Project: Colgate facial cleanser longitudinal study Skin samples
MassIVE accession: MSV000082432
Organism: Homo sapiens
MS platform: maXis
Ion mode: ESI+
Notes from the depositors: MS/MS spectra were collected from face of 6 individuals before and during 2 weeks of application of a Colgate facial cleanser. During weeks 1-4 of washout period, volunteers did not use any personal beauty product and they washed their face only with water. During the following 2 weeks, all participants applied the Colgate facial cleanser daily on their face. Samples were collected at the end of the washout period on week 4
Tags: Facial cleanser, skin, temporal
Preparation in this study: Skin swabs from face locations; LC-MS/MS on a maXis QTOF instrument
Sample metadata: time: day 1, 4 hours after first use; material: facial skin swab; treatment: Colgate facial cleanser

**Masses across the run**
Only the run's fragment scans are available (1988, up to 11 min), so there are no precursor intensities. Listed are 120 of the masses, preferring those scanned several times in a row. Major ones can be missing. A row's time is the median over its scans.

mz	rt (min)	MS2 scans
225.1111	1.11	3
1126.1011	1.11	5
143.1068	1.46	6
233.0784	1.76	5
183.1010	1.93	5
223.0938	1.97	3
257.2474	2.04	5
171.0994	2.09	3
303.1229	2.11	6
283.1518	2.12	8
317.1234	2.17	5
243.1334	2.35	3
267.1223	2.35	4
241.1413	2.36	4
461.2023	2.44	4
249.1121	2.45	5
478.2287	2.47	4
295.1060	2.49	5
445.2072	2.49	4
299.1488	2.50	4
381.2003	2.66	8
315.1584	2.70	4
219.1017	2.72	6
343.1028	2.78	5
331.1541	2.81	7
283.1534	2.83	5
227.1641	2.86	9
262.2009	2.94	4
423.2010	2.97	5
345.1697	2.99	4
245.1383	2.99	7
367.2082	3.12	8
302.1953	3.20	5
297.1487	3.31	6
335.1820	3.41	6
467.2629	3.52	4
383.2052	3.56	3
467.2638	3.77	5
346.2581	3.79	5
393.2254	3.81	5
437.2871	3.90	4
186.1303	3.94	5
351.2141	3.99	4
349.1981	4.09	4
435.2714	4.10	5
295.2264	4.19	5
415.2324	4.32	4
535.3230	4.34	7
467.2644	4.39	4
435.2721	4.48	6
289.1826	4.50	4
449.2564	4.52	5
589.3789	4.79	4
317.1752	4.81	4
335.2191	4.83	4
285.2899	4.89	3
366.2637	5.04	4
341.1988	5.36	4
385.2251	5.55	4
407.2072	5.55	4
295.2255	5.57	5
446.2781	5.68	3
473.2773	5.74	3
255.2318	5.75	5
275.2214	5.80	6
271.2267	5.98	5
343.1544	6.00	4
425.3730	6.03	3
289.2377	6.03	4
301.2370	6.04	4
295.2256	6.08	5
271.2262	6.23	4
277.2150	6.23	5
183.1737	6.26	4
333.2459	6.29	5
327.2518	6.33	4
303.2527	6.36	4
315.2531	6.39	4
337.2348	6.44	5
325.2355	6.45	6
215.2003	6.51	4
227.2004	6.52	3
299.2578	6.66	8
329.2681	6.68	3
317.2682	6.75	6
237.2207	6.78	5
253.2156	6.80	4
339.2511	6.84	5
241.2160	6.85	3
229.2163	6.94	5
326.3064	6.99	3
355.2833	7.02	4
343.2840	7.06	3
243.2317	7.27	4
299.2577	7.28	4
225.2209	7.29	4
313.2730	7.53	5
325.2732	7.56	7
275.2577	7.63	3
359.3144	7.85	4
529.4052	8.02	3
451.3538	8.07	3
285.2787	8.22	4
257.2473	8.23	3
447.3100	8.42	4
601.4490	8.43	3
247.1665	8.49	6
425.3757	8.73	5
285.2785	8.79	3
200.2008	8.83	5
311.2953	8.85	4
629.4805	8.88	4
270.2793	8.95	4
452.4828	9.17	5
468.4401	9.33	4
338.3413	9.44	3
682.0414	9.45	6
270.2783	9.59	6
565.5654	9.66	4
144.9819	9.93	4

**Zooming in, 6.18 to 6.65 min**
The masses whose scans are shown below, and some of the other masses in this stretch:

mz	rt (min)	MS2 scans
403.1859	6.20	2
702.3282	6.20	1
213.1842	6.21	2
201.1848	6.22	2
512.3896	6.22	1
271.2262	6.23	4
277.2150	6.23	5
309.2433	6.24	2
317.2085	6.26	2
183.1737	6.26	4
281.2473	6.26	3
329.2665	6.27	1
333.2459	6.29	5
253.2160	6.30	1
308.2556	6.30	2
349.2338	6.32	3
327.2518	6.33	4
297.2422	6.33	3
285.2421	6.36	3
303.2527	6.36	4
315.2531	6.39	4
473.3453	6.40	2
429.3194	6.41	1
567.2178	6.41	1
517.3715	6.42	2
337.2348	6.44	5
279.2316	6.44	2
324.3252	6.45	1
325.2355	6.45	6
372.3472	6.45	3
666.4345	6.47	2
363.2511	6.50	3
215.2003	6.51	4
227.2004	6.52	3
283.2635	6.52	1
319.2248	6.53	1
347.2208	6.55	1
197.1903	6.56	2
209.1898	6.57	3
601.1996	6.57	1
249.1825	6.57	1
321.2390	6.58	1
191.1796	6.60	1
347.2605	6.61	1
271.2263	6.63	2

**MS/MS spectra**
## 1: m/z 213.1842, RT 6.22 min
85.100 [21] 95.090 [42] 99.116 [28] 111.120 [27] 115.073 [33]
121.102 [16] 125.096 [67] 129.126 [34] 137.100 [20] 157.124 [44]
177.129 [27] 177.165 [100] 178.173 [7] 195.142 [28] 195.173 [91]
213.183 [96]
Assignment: Ion C13H25O2+, likely [M+H]+ of C13H24O2; structure open. Confidence 0.98. Likely class: Lactones.
Structure candidates for C13H24O2 [M+H]+, most likely first:
delta-Tridecalactone, CCCCCCCCC1CCCC(=O)O1, p=18%
5-nonyloxolan-2-one, CCCCCCCCCC1CCC(=O)O1, p=5%
8-hexyloxocan-2-one, CCCCCCC1CCCCCC(=O)O1, p=3%
other, p=74%
Peak assignments:
213.183: precursor
195.173: C13H23O+ loss of H2O
177.165: C13H21+ loss of 2 H2O
129.126: C8H17O+ loss of C5H8O
125.096: C8H13O+ loss of C5H12O
99.116: C7H15+ loss of C6H10O2

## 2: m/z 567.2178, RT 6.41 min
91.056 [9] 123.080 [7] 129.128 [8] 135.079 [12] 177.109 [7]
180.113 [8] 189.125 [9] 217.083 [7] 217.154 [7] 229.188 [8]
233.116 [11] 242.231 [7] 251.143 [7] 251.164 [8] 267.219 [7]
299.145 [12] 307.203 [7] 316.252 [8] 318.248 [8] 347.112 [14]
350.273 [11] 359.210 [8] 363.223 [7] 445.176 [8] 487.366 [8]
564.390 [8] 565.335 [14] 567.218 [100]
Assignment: Best ion formula, uncertain: C29H36NaO10+. A better scan would help confirm this.

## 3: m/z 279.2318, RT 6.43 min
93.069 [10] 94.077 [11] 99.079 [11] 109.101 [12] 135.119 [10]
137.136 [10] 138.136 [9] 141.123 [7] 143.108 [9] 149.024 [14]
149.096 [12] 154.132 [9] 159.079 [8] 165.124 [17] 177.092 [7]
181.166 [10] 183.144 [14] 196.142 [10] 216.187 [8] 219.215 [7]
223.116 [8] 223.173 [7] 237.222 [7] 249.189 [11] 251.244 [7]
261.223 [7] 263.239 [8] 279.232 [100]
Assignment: Best ion formula, uncertain: C18H31O2+.

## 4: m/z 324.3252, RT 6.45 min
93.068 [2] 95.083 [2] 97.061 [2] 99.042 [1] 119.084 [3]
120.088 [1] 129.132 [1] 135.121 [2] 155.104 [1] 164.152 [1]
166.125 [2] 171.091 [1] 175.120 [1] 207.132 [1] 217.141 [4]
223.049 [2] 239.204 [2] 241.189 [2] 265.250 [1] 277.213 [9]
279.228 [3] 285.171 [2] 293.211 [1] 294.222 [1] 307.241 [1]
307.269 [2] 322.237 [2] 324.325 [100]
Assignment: Best ion formula, uncertain: C21H42NO+. A better scan would help confirm this.

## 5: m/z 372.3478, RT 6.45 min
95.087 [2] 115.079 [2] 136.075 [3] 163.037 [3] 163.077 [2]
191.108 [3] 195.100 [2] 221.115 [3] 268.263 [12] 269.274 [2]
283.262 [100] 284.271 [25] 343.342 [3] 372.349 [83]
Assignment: Likely 2-hexadecanoyloxyethyl-(2-hydroxyethyl)-dimethylazanium, CCCCCCCCCCCCCCCC(=O)OCC[N+](C)(C)CCO or a close isomer (C22H46NO3, [M]+). Confidence 0.79.
Peak assignments:
372.349: precursor
283.262: C18H35O2+ loss of C4H11NO
268.263: C17H34NO+ loss of C5H12O2

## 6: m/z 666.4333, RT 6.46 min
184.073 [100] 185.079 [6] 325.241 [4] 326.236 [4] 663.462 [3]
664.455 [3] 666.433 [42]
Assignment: Probably PC 25:1;O2, C33H64NO10P, as [M+H]+. Confidence 0.81.
Peak assignments:
666.433: precursor
184.073: C5H15NO4P+

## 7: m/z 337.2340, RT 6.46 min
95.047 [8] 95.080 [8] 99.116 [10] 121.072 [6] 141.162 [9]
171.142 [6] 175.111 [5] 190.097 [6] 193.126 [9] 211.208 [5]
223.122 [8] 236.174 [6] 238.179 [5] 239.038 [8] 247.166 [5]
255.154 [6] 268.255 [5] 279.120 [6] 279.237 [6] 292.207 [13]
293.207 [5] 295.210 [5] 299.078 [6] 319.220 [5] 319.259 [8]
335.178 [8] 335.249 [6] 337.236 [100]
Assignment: Best ion formula, uncertain: C20H33O4+. A better scan would help confirm this.

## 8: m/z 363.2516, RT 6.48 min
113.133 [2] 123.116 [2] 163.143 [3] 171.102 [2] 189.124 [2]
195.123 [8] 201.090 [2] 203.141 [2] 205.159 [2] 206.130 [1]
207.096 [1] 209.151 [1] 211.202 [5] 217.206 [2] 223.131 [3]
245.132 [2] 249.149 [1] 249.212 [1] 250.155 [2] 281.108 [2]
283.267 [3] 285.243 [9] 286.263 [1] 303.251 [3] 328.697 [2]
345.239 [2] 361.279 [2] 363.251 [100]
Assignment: Best ion formula, uncertain: C22H35O4+.

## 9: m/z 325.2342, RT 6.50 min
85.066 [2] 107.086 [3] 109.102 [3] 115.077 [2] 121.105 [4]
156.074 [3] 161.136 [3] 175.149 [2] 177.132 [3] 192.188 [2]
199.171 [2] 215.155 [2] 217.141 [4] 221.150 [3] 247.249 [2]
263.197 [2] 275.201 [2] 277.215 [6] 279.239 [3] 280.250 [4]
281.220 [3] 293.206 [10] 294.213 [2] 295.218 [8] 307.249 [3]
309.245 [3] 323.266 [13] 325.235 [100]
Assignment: Best ion formula, uncertain: C19H33O4+. A better scan would help confirm this.

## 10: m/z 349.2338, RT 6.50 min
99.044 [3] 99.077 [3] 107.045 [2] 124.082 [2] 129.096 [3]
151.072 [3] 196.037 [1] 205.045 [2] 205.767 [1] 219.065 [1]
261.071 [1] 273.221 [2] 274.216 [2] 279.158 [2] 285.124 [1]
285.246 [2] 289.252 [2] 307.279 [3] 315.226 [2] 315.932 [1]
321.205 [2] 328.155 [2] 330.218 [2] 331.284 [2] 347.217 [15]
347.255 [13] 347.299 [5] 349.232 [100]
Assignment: Composition C19H34NaO4+; not identified further. Another ion of the same compound would help confirm this.

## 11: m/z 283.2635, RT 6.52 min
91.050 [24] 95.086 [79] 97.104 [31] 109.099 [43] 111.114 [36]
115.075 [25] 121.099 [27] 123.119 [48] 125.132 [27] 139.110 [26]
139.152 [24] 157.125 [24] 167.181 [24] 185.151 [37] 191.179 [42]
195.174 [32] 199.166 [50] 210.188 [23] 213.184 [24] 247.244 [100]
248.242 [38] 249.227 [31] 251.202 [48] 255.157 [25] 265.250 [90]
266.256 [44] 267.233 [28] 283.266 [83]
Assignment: Low-mass fragments fit 125.132 C9H17+, 95.086 C7H11+.

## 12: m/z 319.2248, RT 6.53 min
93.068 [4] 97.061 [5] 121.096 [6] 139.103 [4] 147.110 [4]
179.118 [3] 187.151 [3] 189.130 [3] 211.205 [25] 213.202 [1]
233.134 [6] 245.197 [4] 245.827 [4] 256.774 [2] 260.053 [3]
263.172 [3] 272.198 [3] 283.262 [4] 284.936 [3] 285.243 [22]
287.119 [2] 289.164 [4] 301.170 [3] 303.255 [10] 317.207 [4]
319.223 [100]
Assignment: Best ion formula, uncertain: C20H31O3+. A better scan would help confirm this.

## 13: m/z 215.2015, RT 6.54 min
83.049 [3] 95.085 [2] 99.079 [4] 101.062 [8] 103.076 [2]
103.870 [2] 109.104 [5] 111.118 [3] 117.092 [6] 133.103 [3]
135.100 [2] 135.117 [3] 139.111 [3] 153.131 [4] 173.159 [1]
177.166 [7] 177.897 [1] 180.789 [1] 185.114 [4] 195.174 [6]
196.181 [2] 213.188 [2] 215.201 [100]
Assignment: Best ion formula, uncertain: C13H27O2+.

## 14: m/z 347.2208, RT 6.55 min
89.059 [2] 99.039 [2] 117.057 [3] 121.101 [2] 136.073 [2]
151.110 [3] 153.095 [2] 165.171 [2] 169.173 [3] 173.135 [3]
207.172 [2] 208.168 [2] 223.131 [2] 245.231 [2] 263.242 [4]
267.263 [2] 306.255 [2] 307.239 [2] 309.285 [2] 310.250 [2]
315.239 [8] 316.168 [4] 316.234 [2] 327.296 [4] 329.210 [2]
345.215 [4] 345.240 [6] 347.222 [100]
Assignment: Best ion formula, uncertain: C21H31O4+.

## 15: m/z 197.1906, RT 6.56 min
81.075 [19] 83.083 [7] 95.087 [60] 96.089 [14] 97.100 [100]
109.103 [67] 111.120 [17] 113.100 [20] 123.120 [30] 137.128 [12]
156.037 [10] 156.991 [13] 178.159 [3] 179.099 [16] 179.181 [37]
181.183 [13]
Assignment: Composition C13H25O+; not identified further. A better scan would help confirm this. Some main peaks are unassigned, so the spectrum may be mixed.

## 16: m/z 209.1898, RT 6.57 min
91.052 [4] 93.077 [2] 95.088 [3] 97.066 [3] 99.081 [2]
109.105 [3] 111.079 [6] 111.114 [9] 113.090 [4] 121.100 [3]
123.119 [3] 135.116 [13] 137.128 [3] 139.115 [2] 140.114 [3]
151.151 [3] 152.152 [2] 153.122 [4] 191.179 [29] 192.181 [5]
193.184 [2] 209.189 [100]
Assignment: Ion C14H25O+, likely [M+H]+ of C14H24O; structure open. Confidence 0.88.
Peak assignments:
209.189: precursor
191.179: C14H23+ loss of H2O
135.116: C10H15+ loss of C4H10O
121.100: C9H13+ loss of C5H12O
99.081: C6H11O+ loss of C8H14

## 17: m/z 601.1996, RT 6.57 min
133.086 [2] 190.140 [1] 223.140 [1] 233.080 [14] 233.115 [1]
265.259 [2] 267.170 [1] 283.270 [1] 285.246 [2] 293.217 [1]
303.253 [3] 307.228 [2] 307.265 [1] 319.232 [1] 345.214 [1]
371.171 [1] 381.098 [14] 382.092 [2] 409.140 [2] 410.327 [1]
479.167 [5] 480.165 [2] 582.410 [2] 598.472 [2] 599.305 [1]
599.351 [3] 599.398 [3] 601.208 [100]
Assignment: Tentative formulas, best first: C27H34N2NaO12+, score 0.09.

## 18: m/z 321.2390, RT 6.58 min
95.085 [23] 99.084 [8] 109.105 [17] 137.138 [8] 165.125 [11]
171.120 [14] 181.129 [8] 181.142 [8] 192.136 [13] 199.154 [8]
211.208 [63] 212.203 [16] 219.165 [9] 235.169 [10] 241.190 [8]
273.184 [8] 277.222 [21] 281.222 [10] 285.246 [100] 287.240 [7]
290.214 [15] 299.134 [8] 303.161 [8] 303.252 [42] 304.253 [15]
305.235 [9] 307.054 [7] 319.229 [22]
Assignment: Best ion formula, uncertain: C20H33O3+. A better scan would help confirm this.

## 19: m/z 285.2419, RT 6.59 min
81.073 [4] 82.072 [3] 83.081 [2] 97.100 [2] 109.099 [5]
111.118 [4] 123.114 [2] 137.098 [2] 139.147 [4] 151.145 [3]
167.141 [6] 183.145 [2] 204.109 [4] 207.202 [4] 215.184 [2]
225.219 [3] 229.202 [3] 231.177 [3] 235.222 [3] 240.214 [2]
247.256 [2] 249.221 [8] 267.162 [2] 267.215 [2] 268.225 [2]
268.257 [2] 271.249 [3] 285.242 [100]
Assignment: Composition C17H33O3+; not identified further.

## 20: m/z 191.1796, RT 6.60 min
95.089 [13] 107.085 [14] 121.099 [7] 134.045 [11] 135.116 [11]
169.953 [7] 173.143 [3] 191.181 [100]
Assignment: Appears at about the same time as scan 16, and together they fit one molecule, C14H24O, as [M+H]+ there and [M+H-H2O]+ here. Without that clue: Mass differences fit C4H8 to 135.116. Low-mass fragments fit 135.116 C10H15+, 107.085 C8H11+.

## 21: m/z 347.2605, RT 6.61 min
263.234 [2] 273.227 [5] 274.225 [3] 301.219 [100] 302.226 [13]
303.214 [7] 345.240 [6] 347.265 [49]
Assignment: Mass differences fit C2H6O to 301.219. Tentative formulas, best first: C19H39O3S+, score 0.29.

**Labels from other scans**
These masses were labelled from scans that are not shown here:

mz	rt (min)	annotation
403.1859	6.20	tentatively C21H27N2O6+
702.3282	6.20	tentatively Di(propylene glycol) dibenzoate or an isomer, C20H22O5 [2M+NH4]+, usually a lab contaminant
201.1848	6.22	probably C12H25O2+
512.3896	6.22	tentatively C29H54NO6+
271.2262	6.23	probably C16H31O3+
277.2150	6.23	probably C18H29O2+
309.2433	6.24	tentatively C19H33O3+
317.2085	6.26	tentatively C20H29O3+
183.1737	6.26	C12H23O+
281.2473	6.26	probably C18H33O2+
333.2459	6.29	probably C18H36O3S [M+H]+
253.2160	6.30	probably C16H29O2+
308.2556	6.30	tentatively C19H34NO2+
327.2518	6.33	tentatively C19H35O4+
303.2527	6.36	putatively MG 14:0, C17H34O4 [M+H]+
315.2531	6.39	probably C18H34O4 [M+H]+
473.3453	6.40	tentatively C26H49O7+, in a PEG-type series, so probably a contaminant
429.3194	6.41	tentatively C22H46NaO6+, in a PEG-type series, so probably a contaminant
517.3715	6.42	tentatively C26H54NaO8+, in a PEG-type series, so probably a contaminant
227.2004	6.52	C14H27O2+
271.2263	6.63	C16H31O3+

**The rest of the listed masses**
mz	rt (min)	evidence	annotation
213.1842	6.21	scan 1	probably C13H24O2 [M+H]+
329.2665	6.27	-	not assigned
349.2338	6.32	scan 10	probably C19H34NaO4+
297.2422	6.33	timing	probably [M+H-H2O]+ of the molecule that gives 315.2531 (C18H34O4)
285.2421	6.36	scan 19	probably C17H33O3+
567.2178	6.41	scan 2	tentatively C29H36NaO10+
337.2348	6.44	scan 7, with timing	tentatively C20H33O4+, though it may just be [M+Na]+ of the molecule that gives 315.2531 (C18H34O4)
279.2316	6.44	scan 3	tentatively C18H31O2+
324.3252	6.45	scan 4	tentatively C21H42NO+
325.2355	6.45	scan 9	tentatively C19H33O4+
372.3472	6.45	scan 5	likely 2-hexadecanoyloxyethyl-(2-hydroxyethyl)-dimethylazanium or an isomer, C22H46NO3 [M]+
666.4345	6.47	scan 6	likely PC 25:1;O2, C33H64NO10P [M+H]+
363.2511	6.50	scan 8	tentatively C22H35O4+
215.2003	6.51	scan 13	tentatively C13H27O2+
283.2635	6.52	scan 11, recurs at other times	not assigned (perhaps background, or a peak's tail)
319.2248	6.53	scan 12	tentatively C20H31O3+
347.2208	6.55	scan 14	tentatively C21H31O4+
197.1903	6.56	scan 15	probably C13H25O+ (the spectrum may be mixed)
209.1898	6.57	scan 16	probably C14H24O [M+H]+
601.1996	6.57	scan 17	not assigned
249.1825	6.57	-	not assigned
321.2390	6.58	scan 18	tentatively C20H33O3+
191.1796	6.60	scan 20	not assigned
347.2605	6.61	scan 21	not assigned

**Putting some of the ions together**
- At 6.39 min, 2 masses probably come from one molecule, C18H34O4: 315.2531 [M+H]+ and 297.2422 [M+H-H2O]+.